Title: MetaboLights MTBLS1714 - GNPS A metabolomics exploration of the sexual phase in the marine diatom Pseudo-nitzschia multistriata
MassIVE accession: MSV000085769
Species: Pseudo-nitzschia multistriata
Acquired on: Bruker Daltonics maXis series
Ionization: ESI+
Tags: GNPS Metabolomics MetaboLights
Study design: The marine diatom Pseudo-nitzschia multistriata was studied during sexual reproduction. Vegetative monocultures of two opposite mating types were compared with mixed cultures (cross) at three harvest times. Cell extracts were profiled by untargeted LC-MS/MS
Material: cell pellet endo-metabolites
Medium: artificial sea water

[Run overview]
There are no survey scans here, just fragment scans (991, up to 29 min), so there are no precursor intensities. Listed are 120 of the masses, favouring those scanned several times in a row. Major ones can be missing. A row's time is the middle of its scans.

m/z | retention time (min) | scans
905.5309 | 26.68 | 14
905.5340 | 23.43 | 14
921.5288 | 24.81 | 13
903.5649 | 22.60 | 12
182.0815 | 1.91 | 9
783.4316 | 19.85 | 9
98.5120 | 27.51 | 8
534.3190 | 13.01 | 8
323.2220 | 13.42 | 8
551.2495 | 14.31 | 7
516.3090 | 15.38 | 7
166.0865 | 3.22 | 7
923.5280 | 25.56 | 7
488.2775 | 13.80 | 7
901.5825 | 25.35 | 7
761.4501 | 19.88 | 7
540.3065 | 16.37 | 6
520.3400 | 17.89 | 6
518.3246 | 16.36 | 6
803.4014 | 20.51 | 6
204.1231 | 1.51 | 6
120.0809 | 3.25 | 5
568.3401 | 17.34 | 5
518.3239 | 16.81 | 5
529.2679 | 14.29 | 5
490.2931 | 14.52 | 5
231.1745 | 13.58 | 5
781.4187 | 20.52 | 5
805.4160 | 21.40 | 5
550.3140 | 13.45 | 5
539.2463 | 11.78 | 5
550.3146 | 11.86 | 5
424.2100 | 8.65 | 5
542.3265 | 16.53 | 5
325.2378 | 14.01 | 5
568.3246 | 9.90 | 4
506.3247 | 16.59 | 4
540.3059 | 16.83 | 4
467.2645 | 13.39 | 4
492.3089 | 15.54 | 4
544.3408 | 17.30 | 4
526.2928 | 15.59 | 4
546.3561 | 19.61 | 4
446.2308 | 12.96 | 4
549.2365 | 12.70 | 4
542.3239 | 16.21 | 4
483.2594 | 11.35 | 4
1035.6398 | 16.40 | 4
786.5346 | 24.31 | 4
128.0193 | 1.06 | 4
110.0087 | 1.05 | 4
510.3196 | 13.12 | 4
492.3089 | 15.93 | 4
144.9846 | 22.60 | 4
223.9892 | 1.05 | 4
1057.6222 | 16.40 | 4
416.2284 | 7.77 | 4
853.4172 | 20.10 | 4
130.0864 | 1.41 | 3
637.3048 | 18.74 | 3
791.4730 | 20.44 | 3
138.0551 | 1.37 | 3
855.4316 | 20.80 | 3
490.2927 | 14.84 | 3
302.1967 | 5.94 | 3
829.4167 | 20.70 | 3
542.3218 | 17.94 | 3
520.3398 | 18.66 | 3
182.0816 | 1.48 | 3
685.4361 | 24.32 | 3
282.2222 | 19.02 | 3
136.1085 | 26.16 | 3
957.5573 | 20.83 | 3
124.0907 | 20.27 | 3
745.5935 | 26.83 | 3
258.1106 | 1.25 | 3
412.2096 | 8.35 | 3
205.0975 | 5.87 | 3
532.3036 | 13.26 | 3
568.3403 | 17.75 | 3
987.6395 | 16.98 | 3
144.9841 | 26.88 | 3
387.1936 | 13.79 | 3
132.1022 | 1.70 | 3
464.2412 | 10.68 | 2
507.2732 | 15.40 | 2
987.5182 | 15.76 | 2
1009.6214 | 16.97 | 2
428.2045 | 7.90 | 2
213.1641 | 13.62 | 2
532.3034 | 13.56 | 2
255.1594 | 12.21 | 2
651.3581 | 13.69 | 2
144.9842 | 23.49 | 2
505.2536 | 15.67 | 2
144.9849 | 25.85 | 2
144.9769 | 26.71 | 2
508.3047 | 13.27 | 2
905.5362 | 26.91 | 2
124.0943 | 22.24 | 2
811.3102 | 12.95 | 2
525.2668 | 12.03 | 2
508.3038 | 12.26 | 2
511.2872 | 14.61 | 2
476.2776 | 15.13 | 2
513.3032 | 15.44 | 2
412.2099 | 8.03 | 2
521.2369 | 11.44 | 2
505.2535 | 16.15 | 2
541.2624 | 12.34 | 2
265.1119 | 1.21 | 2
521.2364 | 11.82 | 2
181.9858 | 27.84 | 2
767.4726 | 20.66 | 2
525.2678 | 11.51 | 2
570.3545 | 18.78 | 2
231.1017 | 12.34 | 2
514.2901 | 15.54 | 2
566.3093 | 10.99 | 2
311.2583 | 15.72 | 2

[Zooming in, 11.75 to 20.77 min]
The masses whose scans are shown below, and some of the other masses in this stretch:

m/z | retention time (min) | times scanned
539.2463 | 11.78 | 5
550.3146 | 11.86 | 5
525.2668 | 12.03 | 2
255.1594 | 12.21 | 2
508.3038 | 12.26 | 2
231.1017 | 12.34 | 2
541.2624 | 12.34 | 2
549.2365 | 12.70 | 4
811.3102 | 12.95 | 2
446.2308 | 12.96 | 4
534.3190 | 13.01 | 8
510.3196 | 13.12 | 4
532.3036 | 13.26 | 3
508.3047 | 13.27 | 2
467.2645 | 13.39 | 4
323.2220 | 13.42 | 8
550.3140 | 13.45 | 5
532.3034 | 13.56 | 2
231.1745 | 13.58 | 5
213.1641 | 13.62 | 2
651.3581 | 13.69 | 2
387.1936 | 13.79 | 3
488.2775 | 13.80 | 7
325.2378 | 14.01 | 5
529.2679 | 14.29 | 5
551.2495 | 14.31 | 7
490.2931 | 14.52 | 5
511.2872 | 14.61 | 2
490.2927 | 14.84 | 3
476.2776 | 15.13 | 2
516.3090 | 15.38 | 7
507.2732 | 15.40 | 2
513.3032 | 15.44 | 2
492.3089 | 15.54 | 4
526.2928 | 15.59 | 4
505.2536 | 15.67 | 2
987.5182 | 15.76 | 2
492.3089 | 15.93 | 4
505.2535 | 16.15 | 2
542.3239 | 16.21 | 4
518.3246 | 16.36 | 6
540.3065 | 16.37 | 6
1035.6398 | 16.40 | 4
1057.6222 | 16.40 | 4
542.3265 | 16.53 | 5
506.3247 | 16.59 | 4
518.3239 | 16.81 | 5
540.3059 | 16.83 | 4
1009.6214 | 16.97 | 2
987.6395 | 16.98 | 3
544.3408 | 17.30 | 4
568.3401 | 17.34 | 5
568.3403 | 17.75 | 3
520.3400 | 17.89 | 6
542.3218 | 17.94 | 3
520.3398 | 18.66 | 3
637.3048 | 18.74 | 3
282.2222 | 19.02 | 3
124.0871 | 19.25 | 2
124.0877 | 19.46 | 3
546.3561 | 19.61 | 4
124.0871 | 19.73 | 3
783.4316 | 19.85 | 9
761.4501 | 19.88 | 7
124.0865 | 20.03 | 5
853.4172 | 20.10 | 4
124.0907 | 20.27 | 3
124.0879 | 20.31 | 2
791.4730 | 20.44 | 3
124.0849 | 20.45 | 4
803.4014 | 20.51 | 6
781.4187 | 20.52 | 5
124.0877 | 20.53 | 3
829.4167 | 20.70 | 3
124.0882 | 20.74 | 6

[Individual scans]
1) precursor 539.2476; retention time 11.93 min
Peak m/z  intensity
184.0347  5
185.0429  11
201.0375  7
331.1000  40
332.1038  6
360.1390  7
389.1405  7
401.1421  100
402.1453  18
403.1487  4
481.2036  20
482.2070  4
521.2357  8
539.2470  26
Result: Ion C25H40NaO11+, likely [M+Na]+ of C25H40O11; structure open. Estimated probability 0.92.
Annotated peaks: 539.2470 C25H40NaO11+ (precursor) | 521.2357 C25H38NaO10+ (H2O lost) | 481.2036 C22H34NaO10+ (C3H6O lost) | 401.1421 C16H26NaO10+ (C9H14O lost) | 389.1405 C15H26NaO10+ (C10H14O lost) | 331.1000 C12H20NaO9+ | 201.0375 C6H10NaO6+ | 185.0429 C6H10NaO5+

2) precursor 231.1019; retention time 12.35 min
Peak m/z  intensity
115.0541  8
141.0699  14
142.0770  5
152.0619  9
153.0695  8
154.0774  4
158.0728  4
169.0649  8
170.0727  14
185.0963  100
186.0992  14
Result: Ion C14H15O3+, likely [M+H]+ of C14H14O3; structure open. Estimated probability 1.00. Class: Naphthalenes.
Annotated peaks: 185.0963 C13H13O+ (CH2O2 lost) | 170.0727 C12H10O+• | 169.0649 C12H9O+ (C2H6O2 lost) | 153.0695 C12H9+ (C2H6O3 lost) | 141.0699 C11H9+ (C3H6O3 lost) | 115.0541 C9H7+ (C5H8O3 lost)

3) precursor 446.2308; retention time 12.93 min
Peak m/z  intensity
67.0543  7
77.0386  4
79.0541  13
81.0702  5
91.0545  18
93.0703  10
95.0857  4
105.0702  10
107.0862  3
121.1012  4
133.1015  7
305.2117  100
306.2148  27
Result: Level 3: LPE 16:4 | C21H36NO7P | [M+H]+.
Annotated peaks: 305.2117 C19H29O3+ (C2H8NO4P lost) | 133.1015 C10H13+ | 105.0702 C8H9+ | 93.0703 C7H9+ | 91.0545 C7H7+ | 81.0702 C6H9+ | 79.0541 C6H7+ | 67.0543 C5H7+

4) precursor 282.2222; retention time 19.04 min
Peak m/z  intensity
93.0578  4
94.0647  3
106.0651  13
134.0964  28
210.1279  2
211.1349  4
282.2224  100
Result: Tentatively N-phenyl-4-(2,4,4-trimethylpentan-2-yl)aniline, CC(C)(C)CC(C)(C)c1ccc(Nc2ccccc2)cc1 (C20H27N, [M+H]+). Estimated probability 0.55. Class: Benzene and substituted derivatives.
Candidates for C20H27N [M+H]+, with the chance of each: 0.55 N-phenyl-4-(2,4,4-trimethylpentan-2-yl)aniline, CC(C)(C)CC(C)(C)c1ccc(Nc2ccccc2)cc1 | 0.10 DBDPA, CC(C)(C)c1ccc(Nc2ccc(C(C)(C)C)cc2)cc1 | 0.06 4-(2-methylheptan-2-yl)-N-phenylaniline, CCCCCC(C)(C)c1ccc(Nc2ccccc2)cc1 | 0.29 not listed
Annotated peaks: 282.2224 C20H28N+ (precursor) | 211.1349 C15H17N+• | 210.1279 C15H16N+ (C5H12 lost) | 134.0964 C9H12N+ (C11H16 lost) | 106.0651 C7H8N+ (C13H20 lost) | 94.0647 C6H8N+ (C14H20 lost) | 93.0578 C6H7N+•

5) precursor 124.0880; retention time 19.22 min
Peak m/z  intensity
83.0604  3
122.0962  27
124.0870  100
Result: Ion formula probably C6H10N3+.

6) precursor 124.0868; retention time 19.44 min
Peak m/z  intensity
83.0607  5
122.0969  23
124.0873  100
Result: Ion formula probably C6H10N3+.

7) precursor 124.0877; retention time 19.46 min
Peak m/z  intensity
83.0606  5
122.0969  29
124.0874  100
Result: Ion formula probably C6H10N3+.

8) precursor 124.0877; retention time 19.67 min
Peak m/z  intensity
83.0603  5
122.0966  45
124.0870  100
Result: Ion formula probably C6H10N3+.

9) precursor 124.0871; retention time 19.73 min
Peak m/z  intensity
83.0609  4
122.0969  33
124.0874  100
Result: Ion formula probably C6H10N3+.

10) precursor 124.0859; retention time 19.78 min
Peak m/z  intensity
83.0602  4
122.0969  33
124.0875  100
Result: Ion C6H10N3+, likely [M+H]+ of C6H9N3; structure open.

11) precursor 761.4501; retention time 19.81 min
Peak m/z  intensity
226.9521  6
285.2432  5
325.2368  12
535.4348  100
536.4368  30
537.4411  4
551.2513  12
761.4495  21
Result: A weak lead: SQDG 28:0, C37H70O12S, [M+Na]+. Estimated probability 0.67.
Annotated peaks: 761.4495 C37H70NaO12S+ (precursor) | 285.2432 C17H33O3+

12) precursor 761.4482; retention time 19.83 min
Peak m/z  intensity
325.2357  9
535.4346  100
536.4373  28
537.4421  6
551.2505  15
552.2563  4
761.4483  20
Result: A weak lead: SQDG 28:0, C37H70O12S, [M+Na]+. This scan alone may not settle the call. Estimated probability 0.63.
Annotated peaks: 761.4483 C37H70NaO12S+ (precursor) | 325.2357 C17H34NaO4+

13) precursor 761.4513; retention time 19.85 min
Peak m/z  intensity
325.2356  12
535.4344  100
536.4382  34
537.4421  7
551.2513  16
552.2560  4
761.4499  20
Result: A weak lead: SQDG 28:0, C37H70O12S, [M+Na]+. Estimated probability 0.66.
Annotated peaks: 761.4499 C37H70NaO12S+ (precursor) | 325.2356 C17H34NaO4+

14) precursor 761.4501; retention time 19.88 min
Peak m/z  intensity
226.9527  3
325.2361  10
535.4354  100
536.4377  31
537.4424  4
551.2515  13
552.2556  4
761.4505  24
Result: A weak lead: SQDG 28:0, C37H70O12S, [M+Na]+. Estimated probability 0.66.

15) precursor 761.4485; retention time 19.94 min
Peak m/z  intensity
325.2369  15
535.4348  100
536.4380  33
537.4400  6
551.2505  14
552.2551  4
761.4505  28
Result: A weak lead: SQDG 28:0, C37H70O12S, [M+Na]+. This scan alone may not settle the call. Estimated probability 0.61.

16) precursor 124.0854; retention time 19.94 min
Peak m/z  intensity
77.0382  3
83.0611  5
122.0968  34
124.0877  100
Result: Ion C6H10N3+, likely [M+H]+ of C6H9N3; structure open.

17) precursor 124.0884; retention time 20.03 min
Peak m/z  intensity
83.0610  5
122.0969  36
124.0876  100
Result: Ion formula probably C6H10N3+.

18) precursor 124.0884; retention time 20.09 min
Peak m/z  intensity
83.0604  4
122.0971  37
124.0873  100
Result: Ion formula probably C6H10N3+.

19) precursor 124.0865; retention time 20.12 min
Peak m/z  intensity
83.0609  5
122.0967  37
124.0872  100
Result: Ion formula probably C6H10N3+.

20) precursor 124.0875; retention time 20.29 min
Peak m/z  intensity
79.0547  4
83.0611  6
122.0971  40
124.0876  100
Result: Ion formula probably C6H10N3+.

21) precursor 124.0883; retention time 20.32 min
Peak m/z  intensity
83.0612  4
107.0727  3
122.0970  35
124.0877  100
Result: Ion formula probably C6H10N3+.

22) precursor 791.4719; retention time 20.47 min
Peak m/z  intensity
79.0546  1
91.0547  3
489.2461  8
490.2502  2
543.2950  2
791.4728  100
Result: Small ions: 91.0547 C7H7+, 79.0546 C6H7+. No formula scored well. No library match.

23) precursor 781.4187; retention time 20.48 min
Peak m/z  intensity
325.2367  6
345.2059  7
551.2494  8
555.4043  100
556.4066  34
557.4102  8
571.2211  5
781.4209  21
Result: Ion formula probably C44H61O12+. This ion alone may not settle the call. Estimated probability 0.76.
Annotated peaks: 781.4209 C44H61O12+ (precursor) | 571.2211 C30H35O11+ | 555.4043 C35H55O5+ | 551.2494 C28H39O11+ | 345.2059 C21H29O4+ | 325.2367 C19H33O4+

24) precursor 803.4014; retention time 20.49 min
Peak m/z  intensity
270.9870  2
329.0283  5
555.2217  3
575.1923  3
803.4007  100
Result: Ion formula probably C44H60NaO12+. This scan alone may not settle the call. Estimated probability 0.78.
Annotated peaks: 803.4007 C44H60NaO12+ (precursor) | 575.1923 C30H32NaO10+

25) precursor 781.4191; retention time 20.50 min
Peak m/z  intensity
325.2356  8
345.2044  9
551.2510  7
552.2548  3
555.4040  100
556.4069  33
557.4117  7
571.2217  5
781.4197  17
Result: Ion formula probably C44H61O12+. This ion alone may not settle the call. Estimated probability 0.73.
Annotated peaks: 781.4197 C44H61O12+ (precursor) | 555.4040 C35H55O5+ | 551.2510 C28H39O11+

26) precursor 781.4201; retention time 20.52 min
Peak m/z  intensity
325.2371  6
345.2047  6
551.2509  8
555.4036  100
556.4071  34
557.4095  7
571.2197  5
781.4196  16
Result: Ion formula probably C44H61O12+. This ion alone may not settle the call. Estimated probability 0.54.
Annotated peaks: 781.4196 C44H61O12+ (precursor) | 571.2197 C30H35O11+ | 555.4036 C35H55O5+ | 551.2509 C28H39O11+ | 345.2047 C21H29O4+ | 325.2371 C19H33O4+

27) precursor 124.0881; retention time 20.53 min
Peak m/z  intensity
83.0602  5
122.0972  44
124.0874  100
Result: Ion formula probably C6H10N3+.

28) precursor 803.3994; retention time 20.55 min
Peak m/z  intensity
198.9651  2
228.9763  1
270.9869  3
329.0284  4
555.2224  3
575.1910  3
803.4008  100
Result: Ion formula probably C44H60NaO12+. This scan alone may not settle the call. Estimated probability 0.80.
Annotated peaks: 803.4008 C44H60NaO12+ (precursor) | 575.1910 C30H32NaO10+

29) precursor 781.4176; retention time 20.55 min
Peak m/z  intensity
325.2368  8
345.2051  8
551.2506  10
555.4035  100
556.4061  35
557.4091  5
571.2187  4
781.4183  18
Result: Ion formula probably C44H61O12+. This ion alone may not settle the call. Estimated probability 0.65.
Annotated peaks: 781.4183 C44H61O12+ (precursor) | 571.2187 C30H35O11+ | 555.4035 C35H55O5+ | 551.2506 C28H39O11+ | 345.2051 C21H29O4+ | 325.2368 C19H33O4+

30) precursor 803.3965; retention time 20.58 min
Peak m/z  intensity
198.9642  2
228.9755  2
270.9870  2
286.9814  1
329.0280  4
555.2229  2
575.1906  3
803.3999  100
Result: Ion formula probably C44H60NaO12+. This scan alone may not settle the call. Estimated probability 0.77.
Annotated peaks: 803.3999 C44H60NaO12+ (precursor) | 575.1906 C30H32NaO10+

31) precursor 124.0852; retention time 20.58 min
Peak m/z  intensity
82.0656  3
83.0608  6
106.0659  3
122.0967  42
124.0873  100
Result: Ion C6H10N3+, likely [M+H]+ of C6H9N3; structure open.

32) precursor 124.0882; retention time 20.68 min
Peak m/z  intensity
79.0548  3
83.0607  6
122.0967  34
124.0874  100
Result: Ion C6H10N3+, likely [M+H]+ of C6H9N3; structure open.

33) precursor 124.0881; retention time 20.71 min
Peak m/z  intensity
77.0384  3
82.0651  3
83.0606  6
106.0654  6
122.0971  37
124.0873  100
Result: Ion C6H10N3+, likely [M+H]+ of C6H9N3; structure open.

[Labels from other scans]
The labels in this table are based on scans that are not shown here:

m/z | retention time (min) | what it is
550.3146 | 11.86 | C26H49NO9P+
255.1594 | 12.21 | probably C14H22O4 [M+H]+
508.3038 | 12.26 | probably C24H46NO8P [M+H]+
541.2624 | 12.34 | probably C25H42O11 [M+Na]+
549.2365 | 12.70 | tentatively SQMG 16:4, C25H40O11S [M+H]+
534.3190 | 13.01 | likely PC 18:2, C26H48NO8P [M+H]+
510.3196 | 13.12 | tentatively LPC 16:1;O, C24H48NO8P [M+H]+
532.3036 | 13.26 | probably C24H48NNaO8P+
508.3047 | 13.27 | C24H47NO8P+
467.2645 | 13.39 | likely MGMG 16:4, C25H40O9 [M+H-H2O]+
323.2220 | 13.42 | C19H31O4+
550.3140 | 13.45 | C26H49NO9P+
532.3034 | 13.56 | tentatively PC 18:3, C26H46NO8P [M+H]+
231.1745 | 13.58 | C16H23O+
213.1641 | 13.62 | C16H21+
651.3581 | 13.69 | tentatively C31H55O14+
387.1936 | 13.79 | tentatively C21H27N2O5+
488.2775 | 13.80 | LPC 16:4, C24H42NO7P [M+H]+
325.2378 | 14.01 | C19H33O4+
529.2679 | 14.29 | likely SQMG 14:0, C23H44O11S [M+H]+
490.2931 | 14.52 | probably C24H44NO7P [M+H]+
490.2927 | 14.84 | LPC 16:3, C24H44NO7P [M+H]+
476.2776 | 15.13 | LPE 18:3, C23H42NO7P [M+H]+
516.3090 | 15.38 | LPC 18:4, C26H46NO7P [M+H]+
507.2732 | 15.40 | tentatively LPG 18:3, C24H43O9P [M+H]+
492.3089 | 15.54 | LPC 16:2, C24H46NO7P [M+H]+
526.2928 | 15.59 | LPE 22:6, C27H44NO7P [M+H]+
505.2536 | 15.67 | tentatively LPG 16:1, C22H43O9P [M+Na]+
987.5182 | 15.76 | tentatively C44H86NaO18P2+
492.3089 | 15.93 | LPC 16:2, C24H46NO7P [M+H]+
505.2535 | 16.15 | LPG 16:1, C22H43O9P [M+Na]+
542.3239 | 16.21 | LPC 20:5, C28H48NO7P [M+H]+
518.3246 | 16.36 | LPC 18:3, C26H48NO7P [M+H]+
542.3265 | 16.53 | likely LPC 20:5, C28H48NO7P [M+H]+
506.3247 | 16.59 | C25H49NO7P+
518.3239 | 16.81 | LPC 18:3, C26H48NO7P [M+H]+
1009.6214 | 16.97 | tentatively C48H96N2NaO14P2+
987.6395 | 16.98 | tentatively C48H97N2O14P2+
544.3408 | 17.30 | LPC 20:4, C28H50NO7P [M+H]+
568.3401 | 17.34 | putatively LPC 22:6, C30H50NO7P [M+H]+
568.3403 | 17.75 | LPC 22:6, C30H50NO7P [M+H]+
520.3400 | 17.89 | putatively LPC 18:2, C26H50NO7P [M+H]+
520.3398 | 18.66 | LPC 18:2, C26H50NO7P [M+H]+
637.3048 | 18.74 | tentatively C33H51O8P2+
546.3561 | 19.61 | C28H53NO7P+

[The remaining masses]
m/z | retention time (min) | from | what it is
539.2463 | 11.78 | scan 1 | probably C25H40O11 [M+Na]+
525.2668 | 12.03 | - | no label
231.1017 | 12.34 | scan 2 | probably C14H14O3 [M+H]+
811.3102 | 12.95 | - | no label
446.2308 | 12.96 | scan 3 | LPE 16:4, C21H36NO7P [M+H]+
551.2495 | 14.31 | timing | probably [M+Na]+ of the molecule that gives 529.2679 (likely SQMG 14:0)
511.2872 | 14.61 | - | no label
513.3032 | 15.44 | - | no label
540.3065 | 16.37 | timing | probably [M+Na]+ of the molecule that gives 518.3246 (LPC 18:3)
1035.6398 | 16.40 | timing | probably [2M+H]+ of the molecule that gives 518.3246 (LPC 18:3)
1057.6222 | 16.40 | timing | probably [2M+Na]+ of the molecule that gives 518.3246 (LPC 18:3)
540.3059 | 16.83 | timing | probably [M+Na]+ of the molecule that gives 518.3239 (LPC 18:3)
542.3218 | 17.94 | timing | probably [M+Na]+ of the molecule that gives 520.3400 (putatively LPC 18:2)
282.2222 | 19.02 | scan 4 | tentatively N-phenyl-4-(2,4,4-trimethylpentan-2-yl)aniline, C20H27N [M+H]+, usually a lab contaminant
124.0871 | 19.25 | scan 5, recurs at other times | tentatively C6H10N3+ (perhaps background, or a peak's tail)
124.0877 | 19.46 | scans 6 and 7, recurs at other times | tentatively C6H10N3+ (perhaps background, or a peak's tail)
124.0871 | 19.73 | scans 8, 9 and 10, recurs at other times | probably C6H9N3 [M+H]+ (perhaps background, or a peak's tail)
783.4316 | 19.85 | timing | probably [M+2Na-H]+ of the molecule that gives 761.4501 (tentatively SQDG 28:0)
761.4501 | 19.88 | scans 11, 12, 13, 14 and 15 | tentatively SQDG 28:0, C37H70O12S [M+Na]+
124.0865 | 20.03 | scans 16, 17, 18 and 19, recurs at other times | probably C6H9N3 [M+H]+ (perhaps background, or a peak's tail)
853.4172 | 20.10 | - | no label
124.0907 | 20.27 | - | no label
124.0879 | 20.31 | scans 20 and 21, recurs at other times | tentatively C6H10N3+ (perhaps background, or a peak's tail)
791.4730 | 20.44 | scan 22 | no label
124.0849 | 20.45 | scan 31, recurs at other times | probably C6H9N3 [M+H]+ (perhaps background, or a peak's tail)
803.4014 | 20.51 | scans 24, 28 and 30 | tentatively C44H60NaO12+
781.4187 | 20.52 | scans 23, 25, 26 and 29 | tentatively C44H61O12+
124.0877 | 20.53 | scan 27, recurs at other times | tentatively C6H10N3+ (perhaps background, or a peak's tail)
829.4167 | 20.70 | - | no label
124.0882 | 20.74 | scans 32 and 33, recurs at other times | probably C6H9N3 [M+H]+ (perhaps background, or a peak's tail)

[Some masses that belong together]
- At 14.29 min, 2 masses probably come from one molecule, likely SQMG 14:0 (C23H44O11S): 529.2679 [M+H]+ and 551.2495 [M+Na]+.
- At 16.36 min, 4 masses probably come from one molecule, LPC 18:3 (C26H48NO7P): 518.3246 [M+H]+, 540.3065 [M+Na]+, 1035.6398 [2M+H]+ and 1057.6222 [2M+Na]+.
- At 16.81 min, 2 masses probably come from one molecule, LPC 18:3 (C26H48NO7P): 518.3239 [M+H]+ and 540.3059 [M+Na]+.
- At 17.89 min, 2 masses probably come from one molecule, putatively LPC 18:2 (C26H50NO7P): 520.3400 [M+H]+ and 542.3218 [M+Na]+.
- At 19.88 min, 2 masses probably come from one molecule, tentatively SQDG 28:0 (C37H70O12S): 761.4501 [M+Na]+ and 783.4316 [M+2Na-H]+.